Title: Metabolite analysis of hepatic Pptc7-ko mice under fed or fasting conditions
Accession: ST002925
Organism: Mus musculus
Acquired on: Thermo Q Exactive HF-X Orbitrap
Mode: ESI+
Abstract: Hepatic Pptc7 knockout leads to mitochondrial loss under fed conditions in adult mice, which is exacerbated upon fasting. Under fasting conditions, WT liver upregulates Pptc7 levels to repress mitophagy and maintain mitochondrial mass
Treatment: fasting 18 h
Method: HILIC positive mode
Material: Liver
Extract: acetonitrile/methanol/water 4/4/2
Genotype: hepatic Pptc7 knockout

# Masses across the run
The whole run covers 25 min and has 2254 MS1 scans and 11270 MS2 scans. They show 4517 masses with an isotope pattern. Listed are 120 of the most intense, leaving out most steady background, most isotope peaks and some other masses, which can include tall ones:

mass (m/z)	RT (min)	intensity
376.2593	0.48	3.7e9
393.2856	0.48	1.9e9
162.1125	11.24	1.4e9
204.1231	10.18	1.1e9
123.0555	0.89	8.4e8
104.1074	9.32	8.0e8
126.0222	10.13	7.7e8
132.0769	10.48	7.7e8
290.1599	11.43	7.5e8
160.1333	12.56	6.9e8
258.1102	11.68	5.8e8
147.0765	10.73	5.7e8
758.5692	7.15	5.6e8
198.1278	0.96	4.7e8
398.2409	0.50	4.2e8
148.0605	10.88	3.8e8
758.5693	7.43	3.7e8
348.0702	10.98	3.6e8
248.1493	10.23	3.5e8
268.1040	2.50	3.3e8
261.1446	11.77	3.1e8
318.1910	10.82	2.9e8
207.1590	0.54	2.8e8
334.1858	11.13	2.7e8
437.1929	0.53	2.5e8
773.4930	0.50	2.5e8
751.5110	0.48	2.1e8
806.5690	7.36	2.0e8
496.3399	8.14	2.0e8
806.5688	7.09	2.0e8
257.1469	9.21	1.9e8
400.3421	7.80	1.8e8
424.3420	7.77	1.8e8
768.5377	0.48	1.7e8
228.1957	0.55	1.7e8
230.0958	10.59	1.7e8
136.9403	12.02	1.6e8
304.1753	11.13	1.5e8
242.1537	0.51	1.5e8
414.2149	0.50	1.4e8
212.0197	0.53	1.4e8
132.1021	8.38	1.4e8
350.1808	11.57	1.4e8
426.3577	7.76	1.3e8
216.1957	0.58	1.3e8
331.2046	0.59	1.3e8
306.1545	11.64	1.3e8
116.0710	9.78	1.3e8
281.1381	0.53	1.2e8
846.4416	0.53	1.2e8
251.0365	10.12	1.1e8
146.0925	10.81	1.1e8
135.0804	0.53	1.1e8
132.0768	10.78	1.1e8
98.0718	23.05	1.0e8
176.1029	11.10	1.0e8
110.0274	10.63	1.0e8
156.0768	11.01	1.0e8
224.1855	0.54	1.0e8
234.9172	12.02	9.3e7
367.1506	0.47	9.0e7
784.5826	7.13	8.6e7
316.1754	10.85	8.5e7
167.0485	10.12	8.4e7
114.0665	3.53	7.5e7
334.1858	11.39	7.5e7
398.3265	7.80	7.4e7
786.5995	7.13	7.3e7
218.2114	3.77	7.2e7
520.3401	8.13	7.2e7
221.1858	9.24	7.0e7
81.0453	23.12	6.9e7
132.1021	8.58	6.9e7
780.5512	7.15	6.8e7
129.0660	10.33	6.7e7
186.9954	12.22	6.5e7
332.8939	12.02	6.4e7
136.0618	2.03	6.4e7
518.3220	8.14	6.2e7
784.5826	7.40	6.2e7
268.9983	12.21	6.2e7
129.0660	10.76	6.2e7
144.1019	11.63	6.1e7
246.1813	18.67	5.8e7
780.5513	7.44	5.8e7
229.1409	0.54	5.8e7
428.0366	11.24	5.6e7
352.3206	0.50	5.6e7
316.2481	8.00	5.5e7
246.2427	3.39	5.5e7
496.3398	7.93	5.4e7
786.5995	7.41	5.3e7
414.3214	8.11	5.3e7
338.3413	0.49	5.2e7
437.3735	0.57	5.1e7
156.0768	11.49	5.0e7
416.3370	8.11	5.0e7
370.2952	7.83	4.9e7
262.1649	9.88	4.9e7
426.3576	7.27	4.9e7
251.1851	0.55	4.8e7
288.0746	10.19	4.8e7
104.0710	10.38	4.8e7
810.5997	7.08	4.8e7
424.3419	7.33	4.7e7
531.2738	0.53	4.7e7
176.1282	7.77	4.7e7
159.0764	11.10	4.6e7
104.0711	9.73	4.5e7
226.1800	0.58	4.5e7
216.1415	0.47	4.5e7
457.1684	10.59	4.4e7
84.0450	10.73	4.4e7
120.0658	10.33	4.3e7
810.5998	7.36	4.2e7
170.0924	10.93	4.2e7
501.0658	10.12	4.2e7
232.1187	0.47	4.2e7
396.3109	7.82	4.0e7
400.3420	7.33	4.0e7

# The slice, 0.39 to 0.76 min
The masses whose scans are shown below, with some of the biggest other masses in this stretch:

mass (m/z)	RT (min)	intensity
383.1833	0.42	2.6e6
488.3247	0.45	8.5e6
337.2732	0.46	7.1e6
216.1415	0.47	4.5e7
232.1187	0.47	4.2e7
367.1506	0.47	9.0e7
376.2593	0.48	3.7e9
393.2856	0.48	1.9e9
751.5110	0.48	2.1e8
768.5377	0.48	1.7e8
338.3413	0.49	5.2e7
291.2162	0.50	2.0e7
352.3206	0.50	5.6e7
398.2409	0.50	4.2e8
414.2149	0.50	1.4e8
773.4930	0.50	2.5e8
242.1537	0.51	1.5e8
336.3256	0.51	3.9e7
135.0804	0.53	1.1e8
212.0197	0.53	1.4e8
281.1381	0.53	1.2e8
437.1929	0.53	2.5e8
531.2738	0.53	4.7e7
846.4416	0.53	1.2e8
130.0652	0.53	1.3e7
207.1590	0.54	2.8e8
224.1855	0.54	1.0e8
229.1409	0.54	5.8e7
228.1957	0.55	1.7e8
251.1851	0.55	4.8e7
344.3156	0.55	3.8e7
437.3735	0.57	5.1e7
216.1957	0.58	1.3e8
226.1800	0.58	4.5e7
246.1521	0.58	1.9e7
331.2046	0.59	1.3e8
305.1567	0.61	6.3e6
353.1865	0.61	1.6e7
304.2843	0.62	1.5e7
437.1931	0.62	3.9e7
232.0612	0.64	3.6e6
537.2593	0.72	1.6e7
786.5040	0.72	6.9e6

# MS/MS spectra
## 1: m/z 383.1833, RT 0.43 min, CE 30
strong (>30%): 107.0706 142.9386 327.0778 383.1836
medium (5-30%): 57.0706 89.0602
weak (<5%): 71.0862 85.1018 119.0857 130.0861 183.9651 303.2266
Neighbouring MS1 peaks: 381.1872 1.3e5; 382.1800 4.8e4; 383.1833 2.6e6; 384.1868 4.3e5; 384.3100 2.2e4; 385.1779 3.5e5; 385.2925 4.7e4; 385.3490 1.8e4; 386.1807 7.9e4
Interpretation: By mass alone: 119.0857 C9H11+, 107.0706 C4H11O3+, 89.0602 C4H9O2+, 85.1018 C6H13+, 71.0862 C5H11+.

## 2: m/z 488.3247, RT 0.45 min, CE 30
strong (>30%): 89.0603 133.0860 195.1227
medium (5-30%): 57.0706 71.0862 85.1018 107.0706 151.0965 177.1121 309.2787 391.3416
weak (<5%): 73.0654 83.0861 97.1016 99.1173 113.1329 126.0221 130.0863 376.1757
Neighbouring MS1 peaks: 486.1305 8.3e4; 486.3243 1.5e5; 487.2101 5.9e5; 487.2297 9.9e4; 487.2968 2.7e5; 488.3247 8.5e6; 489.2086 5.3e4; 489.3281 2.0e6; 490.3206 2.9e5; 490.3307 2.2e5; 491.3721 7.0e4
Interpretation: Tentatively CCCCCCCCCCCCCCOCCOCCOCCOCCOS(=O)(=O)O or a related isomer (C22H46O8S, [M+NH4]+). Estimated probability 0.63.
Peak assignments:
- 57.0706 C4H9+
- 71.0862 C5H11+
- 85.1018 C6H13+
- 89.0603 C4H9O2+
- 107.0706 C4H11O3+
- 133.0860 C6H13O3+
- 151.0965 C6H15O4+
- 177.1121 C8H17O4+
- 195.1227 C8H19O5+

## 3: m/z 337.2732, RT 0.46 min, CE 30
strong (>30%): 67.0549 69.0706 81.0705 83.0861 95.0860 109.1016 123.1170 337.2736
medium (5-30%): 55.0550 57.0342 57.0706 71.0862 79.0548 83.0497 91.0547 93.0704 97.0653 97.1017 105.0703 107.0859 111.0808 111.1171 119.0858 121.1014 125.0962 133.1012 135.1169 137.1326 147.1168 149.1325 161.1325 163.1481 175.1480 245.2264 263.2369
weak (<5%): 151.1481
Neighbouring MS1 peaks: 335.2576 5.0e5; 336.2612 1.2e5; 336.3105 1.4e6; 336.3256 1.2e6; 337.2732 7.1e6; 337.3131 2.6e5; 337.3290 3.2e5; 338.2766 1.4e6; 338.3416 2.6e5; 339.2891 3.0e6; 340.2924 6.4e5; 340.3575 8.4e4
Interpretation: Likely the lipid MG 18:2 (C21H38O4, [M+H-H2O]+). Estimated probability 0.70.
Peak assignments:
- 55.0550 C4H7+
- 57.0342 C3H5O+
- 57.0706 C4H9+
- 67.0549 C5H7+
- 69.0706 C5H9+
- 71.0862 C5H11+
- 79.0548 C6H7+
- 81.0705 C6H9+
- 83.0497 C5H7O+
- 83.0861 C6H11+
- 91.0547 C7H7+
- 93.0704 C7H9+
- 95.0860 C7H11+
- 97.0653 C6H9O+
- 97.1017 C7H13+
- 105.0703 C8H9+
- 107.0859 C8H11+
- 109.1016 C8H13+
- 111.0808 C7H11O+
- 111.1171 C8H15+
- 119.0858 C9H11+
- 121.1014 C9H13+
- 123.1170 C9H15+
- 125.0962 C8H13O+
- 133.1012 C10H13+
- 135.1169 C10H15+
- 137.1326 C10H17+
- 147.1168 C11H15+ (C10H22O3 lost)
- 149.1325 C11H17+ (C10H20O3 lost)
- 151.1481 C11H19+ (C10H18O3 lost)
- 161.1325 C12H17+ (C9H20O3 lost)
- 163.1481 C12H19+ (C9H18O3 lost)
- 175.1480 C13H19+ (C8H18O3 lost)
- 245.2264 C18H29+ (C3H8O3 lost)
- 263.2369 C18H31O+ (C3H6O2 lost)
- 337.2736 precursor

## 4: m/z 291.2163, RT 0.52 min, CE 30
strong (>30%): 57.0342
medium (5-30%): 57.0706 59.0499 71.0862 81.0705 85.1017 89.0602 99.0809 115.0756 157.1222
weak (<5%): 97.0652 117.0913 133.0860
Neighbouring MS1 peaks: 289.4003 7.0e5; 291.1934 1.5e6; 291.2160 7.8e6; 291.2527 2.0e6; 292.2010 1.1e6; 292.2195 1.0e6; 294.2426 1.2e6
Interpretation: Tentatively C=CCOCC(C)OCC(C)OCC(C)OCC(C)O or a related isomer (C15H30O5, [M+H]+). Estimated probability 0.51.
Peak assignments:
- 57.0342 C3H5O+
- 57.0706 C4H9+
- 59.0499 C3H7O+
- 71.0862 C5H11+
- 81.0705 C6H9+
- 85.1017 C6H13+
- 89.0602 C4H9O2+
- 99.0809 C6H11O+ (C9H20O4 lost)
- 115.0756 C6H11O2+ (C9H20O3 lost)
- 157.1222 C9H17O2+ (C6H14O3 lost)
Possible structures for C15H30O5 [M+H]+ (probability):
- C=CCOCC(C)OCC(C)OCC(C)OCC(C)O, p=0.40
- 2-[2-[2-(2-prop-2-enoxypropoxy)propoxy]propoxy]propan-1-ol, C=CCOC(C)COC(C)COC(C)COC(C)CO, p=0.18
- other, p=0.42

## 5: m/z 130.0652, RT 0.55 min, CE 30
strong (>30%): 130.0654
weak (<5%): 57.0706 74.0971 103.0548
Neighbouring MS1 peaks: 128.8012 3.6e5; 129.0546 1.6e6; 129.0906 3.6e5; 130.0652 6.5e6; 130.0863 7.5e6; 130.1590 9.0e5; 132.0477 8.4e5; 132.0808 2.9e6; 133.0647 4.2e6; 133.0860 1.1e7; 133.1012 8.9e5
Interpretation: Composition C9H8N+; not identified further. The spectrum may be mixed.

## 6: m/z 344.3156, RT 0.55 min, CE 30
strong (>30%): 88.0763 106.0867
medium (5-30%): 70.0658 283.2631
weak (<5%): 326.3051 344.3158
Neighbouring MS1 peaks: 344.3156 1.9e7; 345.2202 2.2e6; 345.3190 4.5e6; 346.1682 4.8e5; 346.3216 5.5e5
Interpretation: [M+H]+ of C20H41NO3; probably N,N-bis(2-hydroxyethyl)hexadecanamide, CCCCCCCCCCCCCCCC(=O)N(CCO)CCO or a near isomer. Estimated probability 0.78. Likely class: Fatty Acyls.
Peak assignments:
- 70.0658 C4H8N+
- 88.0763 C4H10NO+
- 106.0867 C4H12NO2+
- 283.2631 C18H35O2+ (C2H7NO lost)
- 344.3158 precursor

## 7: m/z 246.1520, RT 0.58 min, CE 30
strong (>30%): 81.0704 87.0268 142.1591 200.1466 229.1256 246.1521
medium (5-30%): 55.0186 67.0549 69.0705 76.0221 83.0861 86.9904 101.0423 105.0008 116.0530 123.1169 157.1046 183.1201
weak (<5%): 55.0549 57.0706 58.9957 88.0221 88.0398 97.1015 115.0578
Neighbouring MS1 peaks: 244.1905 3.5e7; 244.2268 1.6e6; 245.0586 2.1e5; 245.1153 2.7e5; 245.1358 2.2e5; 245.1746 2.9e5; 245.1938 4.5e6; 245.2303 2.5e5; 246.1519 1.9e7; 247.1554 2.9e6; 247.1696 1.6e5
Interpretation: Likely 2-octyl-1,3-thiazolidine-4-carboxylic acid, CCCCCCCCC1NC(C(=O)O)CS1 (C12H23NO2S, [M+H]+). Estimated probability 0.70.
Peak assignments:
- 55.0186 C3H3O+ (C9H21NOS lost)
- 57.0706 C4H9+ (C8H15NO2S lost)
- 58.9957 C2H3S+ (C10H21NO2 lost)
- 67.0549 C5H7+ (C7H17NO2S lost)
- 69.0705 C5H9+ (C7H15NO2S lost)
- 76.0221 C2H6NS+ (C10H18O2 lost)
- 81.0704 C6H9+ (C6H15NO2S lost)
- 83.0861 C6H11+ (C6H13NO2S lost)
- 86.9904 C3H3OS+ (C9H21NO lost)
- 87.0268 C4H7S+ (C8H17NO2 lost)
- 101.0423 C5H9S+ (C7H15NO2 lost)
- 105.0008 C3H5O2S+ (C9H19N lost)
- 116.0530 C5H10NS+ (C7H14O2 lost)
- 123.1169 C9H15+ (C3H9NO2S lost)
- 142.1591 C9H20N+ (C3H4O2S lost)
- 157.1046 C9H17S+ (C3H7NO2 lost)
- 183.1201 C11H19S+ (CH5NO2 lost)
- 200.1466 C11H22NS+ (CH2O2 lost)
- 229.1256 C12H21O2S+ (NH3 lost)
- 246.1521 precursor
Possible structures for C12H23NO2S [M+H]+ (probability):
- 2-octyl-1,3-thiazolidine-4-carboxylic acid, CCCCCCCCC1NC(C(=O)O)CS1, p=0.70
- other, p=0.30

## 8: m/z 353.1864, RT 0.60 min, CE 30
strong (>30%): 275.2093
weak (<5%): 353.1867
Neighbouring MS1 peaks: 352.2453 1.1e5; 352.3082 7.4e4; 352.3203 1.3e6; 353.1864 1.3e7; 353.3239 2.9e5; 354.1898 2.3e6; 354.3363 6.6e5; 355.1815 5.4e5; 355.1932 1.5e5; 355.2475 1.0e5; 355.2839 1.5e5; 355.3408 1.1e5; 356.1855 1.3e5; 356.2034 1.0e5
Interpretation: Composition C16H30N2NaO3S+; not identified further. Another ion of the same compound would help confirm this. Estimated probability 0.94.
Peak assignments:
- 275.2093 C15H28N2NaO+ (CH2O2S lost)
- 353.1867 precursor

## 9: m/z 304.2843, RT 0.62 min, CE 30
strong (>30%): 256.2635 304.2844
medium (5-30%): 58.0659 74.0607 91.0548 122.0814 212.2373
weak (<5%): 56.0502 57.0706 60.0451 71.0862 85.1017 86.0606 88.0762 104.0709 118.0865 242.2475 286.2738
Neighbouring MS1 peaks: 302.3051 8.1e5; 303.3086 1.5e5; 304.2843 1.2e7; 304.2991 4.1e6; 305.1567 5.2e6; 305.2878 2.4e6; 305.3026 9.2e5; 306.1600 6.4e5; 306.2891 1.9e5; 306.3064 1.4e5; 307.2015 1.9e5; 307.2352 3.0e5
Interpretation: Tentatively N,N-bis(2-hydroxyethyl)tridecan-1-amine oxide, CCCCCCCCCCCCC[N+]([O-])(CCO)CCO or a related isomer (C17H37NO3, [M+H]+). Estimated probability 0.51. Likely class: Organonitrogen compounds.
Peak assignments:
- 56.0502 C3H6N+
- 57.0706 C4H9+
- 58.0659 C3H8N+
- 71.0862 C5H11+
- 74.0607 C3H8NO+
- 85.1017 C6H13+
- 86.0606 C4H8NO+
- 88.0762 C4H10NO+
- 91.0548 C7H7+
- 118.0865 C5H12NO2+ (C12H26O lost)
- 122.0814 C4H12NO3+ (C13H26 lost)
- 212.2373 C14H30N+ (C3H8O3 lost)
- 256.2635 C16H34NO+ (CH4O2 lost)
- 304.2844 precursor
Possible structures for C17H37NO3 [M+H]+ (probability):
- N,N-bis(2-hydroxyethyl)tridecan-1-amine oxide, CCCCCCCCCCCCC[N+]([O-])(CCO)CCO, p=0.48
- other, p=0.52

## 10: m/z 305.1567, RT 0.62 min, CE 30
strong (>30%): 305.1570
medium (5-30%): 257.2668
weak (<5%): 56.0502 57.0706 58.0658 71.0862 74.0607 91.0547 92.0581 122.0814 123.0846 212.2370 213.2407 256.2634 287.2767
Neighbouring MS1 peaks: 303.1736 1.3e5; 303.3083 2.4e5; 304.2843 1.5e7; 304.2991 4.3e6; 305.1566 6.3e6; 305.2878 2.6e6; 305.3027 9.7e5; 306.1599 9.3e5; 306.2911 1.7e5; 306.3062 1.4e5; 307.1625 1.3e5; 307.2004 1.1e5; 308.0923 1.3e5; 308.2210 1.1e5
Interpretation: Composition C12H26NaO7+; not identified further. Another ion of the same compound would help confirm this.

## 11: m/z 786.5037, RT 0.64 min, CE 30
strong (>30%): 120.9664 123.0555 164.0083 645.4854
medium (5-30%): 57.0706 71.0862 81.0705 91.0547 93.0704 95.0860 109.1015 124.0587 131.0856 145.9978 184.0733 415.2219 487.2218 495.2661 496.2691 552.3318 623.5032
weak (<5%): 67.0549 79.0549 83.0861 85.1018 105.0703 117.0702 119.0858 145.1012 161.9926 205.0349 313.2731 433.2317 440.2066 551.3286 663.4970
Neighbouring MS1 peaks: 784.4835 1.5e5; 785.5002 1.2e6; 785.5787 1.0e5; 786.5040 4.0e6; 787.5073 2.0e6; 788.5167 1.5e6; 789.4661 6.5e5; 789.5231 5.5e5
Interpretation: Ion formula probably C43H74NNaO8P+.

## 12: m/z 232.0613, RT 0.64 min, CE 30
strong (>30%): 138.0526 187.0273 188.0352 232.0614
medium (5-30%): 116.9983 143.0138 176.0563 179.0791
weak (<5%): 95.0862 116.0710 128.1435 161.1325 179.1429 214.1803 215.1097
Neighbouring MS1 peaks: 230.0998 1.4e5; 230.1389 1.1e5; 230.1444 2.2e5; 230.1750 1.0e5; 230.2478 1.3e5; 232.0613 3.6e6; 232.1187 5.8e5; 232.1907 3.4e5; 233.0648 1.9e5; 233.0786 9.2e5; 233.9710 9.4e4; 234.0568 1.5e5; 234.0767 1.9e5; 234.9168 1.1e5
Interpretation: C7H15NNaO4S+; most likely C7H15NO4S as [M+Na]+. No structure assigned. Another ion of the same compound would help confirm this. Estimated probability 0.88.
Peak assignments:
- 116.9983 C2H6NaO2S+ (C5H9NO2 lost)
- 138.0526 C5H9NNaO2+ (C2H6O2S lost)
- 143.0138 C4H8NaO2S+ (C3H7NO2 lost)
- 188.0352 C5H11NNaO3S+ (C2H4O lost)
- 232.0614 precursor

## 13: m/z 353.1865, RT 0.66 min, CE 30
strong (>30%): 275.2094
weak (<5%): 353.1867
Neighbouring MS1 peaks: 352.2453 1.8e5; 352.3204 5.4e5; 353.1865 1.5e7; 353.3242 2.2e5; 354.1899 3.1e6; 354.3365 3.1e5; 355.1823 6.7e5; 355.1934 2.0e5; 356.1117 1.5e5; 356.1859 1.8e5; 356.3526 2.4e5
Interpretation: Composition C16H30N2NaO3S+; not identified further. Another ion of the same compound would help confirm this. Estimated probability 0.94.
Peak assignments:
- 275.2094 C15H28N2NaO+ (CH2O2S lost)
- 353.1867 precursor

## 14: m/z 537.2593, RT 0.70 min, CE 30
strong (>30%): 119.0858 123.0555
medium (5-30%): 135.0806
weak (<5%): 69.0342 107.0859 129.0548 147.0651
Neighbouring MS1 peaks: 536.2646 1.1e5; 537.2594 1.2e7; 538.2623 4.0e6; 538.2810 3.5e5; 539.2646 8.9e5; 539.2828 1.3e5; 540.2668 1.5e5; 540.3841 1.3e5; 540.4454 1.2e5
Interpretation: Candidate ion formulas, none certain: C30H37N2O7+ 0.81. Under C30H37N2O7+: fragments: 135.0806 C9H11O+, 123.0555 C6H7N2O+, 119.0858 C9H11+.

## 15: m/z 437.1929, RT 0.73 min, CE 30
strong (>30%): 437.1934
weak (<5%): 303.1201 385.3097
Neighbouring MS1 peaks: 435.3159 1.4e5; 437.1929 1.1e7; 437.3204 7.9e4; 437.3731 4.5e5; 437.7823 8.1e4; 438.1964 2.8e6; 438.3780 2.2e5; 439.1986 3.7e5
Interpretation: Ion formula probably C24H30NaO6+. This scan alone may not settle the call.

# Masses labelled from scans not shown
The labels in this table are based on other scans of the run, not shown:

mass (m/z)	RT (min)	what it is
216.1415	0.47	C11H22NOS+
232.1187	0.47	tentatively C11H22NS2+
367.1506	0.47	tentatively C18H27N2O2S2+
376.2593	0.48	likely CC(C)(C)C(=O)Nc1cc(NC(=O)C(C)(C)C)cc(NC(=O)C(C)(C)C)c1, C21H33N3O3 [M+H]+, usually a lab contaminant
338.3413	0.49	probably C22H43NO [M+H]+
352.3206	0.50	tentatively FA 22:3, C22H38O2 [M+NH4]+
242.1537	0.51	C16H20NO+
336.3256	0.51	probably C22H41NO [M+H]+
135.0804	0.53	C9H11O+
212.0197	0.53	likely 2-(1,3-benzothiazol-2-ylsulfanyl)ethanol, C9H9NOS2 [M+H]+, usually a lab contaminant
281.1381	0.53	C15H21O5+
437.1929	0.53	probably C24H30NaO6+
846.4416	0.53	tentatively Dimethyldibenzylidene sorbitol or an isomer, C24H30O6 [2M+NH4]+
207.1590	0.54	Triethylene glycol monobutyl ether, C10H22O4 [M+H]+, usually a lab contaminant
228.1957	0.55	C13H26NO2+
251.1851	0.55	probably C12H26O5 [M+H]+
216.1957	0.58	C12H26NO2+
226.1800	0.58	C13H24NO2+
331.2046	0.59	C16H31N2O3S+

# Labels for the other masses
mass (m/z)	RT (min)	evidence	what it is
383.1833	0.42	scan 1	unknown
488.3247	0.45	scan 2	tentatively CCCCCCCCCCCCCCOCCOCCOCCOCCOS(=O)(=O)O or an isomer, C22H46O8S [M+NH4]+, usually a lab contaminant
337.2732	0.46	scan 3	likely MG 18:2, C21H38O4 [M+H-H2O]+
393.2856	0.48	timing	probably [M+NH4]+ of the molecule that gives 376.2593 (C21H33N3O3), usually a lab contaminant
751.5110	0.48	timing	probably [2M+H]+ of the molecule that gives 376.2593 (C21H33N3O3), usually a lab contaminant
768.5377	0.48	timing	probably [2M+NH4]+ of the molecule that gives 376.2593 (C21H33N3O3), usually a lab contaminant
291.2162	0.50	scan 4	tentatively C=CCOCC(C)OCC(C)OCC(C)OCC(C)O or an isomer, C15H30O5 [M+H]+, usually a lab contaminant
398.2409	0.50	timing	probably [M+Na]+ of the molecule that gives 376.2593 (C21H33N3O3), usually a lab contaminant
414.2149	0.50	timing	probably [M+K]+ of the molecule that gives 376.2593 (C21H33N3O3), usually a lab contaminant
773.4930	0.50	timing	probably [2M+Na]+ of the molecule that gives 376.2593 (C21H33N3O3), usually a lab contaminant
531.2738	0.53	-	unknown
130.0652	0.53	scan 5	probably C9H8N+ (the spectrum may be mixed)
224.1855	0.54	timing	probably [M+NH4]+ of the molecule that gives 207.1590 (Triethylene glycol monobutyl ether), usually a lab contaminant
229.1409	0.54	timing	probably [M+Na]+ of the molecule that gives 207.1590 (Triethylene glycol monobutyl ether), usually a lab contaminant
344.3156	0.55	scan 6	likely N,N-bis(2-hydroxyethyl)hexadecanamide or an isomer, C20H41NO3 [M+H]+, usually a lab contaminant
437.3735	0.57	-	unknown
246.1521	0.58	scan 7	likely 2-octyl-1,3-thiazolidine-4-carboxylic acid, C12H23NO2S [M+H]+
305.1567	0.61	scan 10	probably C12H26NaO7+, in a PEG-type series, so probably a contaminant
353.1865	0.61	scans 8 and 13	probably C16H30N2NaO3S+
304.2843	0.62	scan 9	tentatively N,N-bis(2-hydroxyethyl)tridecan-1-amine oxide or an isomer, C17H37NO3 [M+H]+, usually a lab contaminant
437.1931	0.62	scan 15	tentatively C24H30NaO6+
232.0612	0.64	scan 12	probably C7H15NO4S [M+Na]+
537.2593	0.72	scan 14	unknown
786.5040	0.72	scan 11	tentatively C43H74NNaO8P+

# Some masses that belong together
- At 0.48 min, 7 masses probably come from one molecule, likely CC(C)(C)C(=O)Nc1cc(NC(=O)C(C)(C)C)cc(NC(=O)C(C)(C)C)c1 (C21H33N3O3), usually a lab contaminant: 376.2593 [M+H]+, 398.2409 [M+Na]+, 393.2856 [M+NH4]+, 414.2149 [M+K]+, 751.5110 [2M+H]+, 773.4930 [2M+Na]+ and 768.5377 [2M+NH4]+.
- At 0.54 min, 3 masses probably come from one molecule, Triethylene glycol monobutyl ether (C10H22O4), usually a lab contaminant: 207.1590 [M+H]+, 229.1409 [M+Na]+ and 224.1855 [M+NH4]+.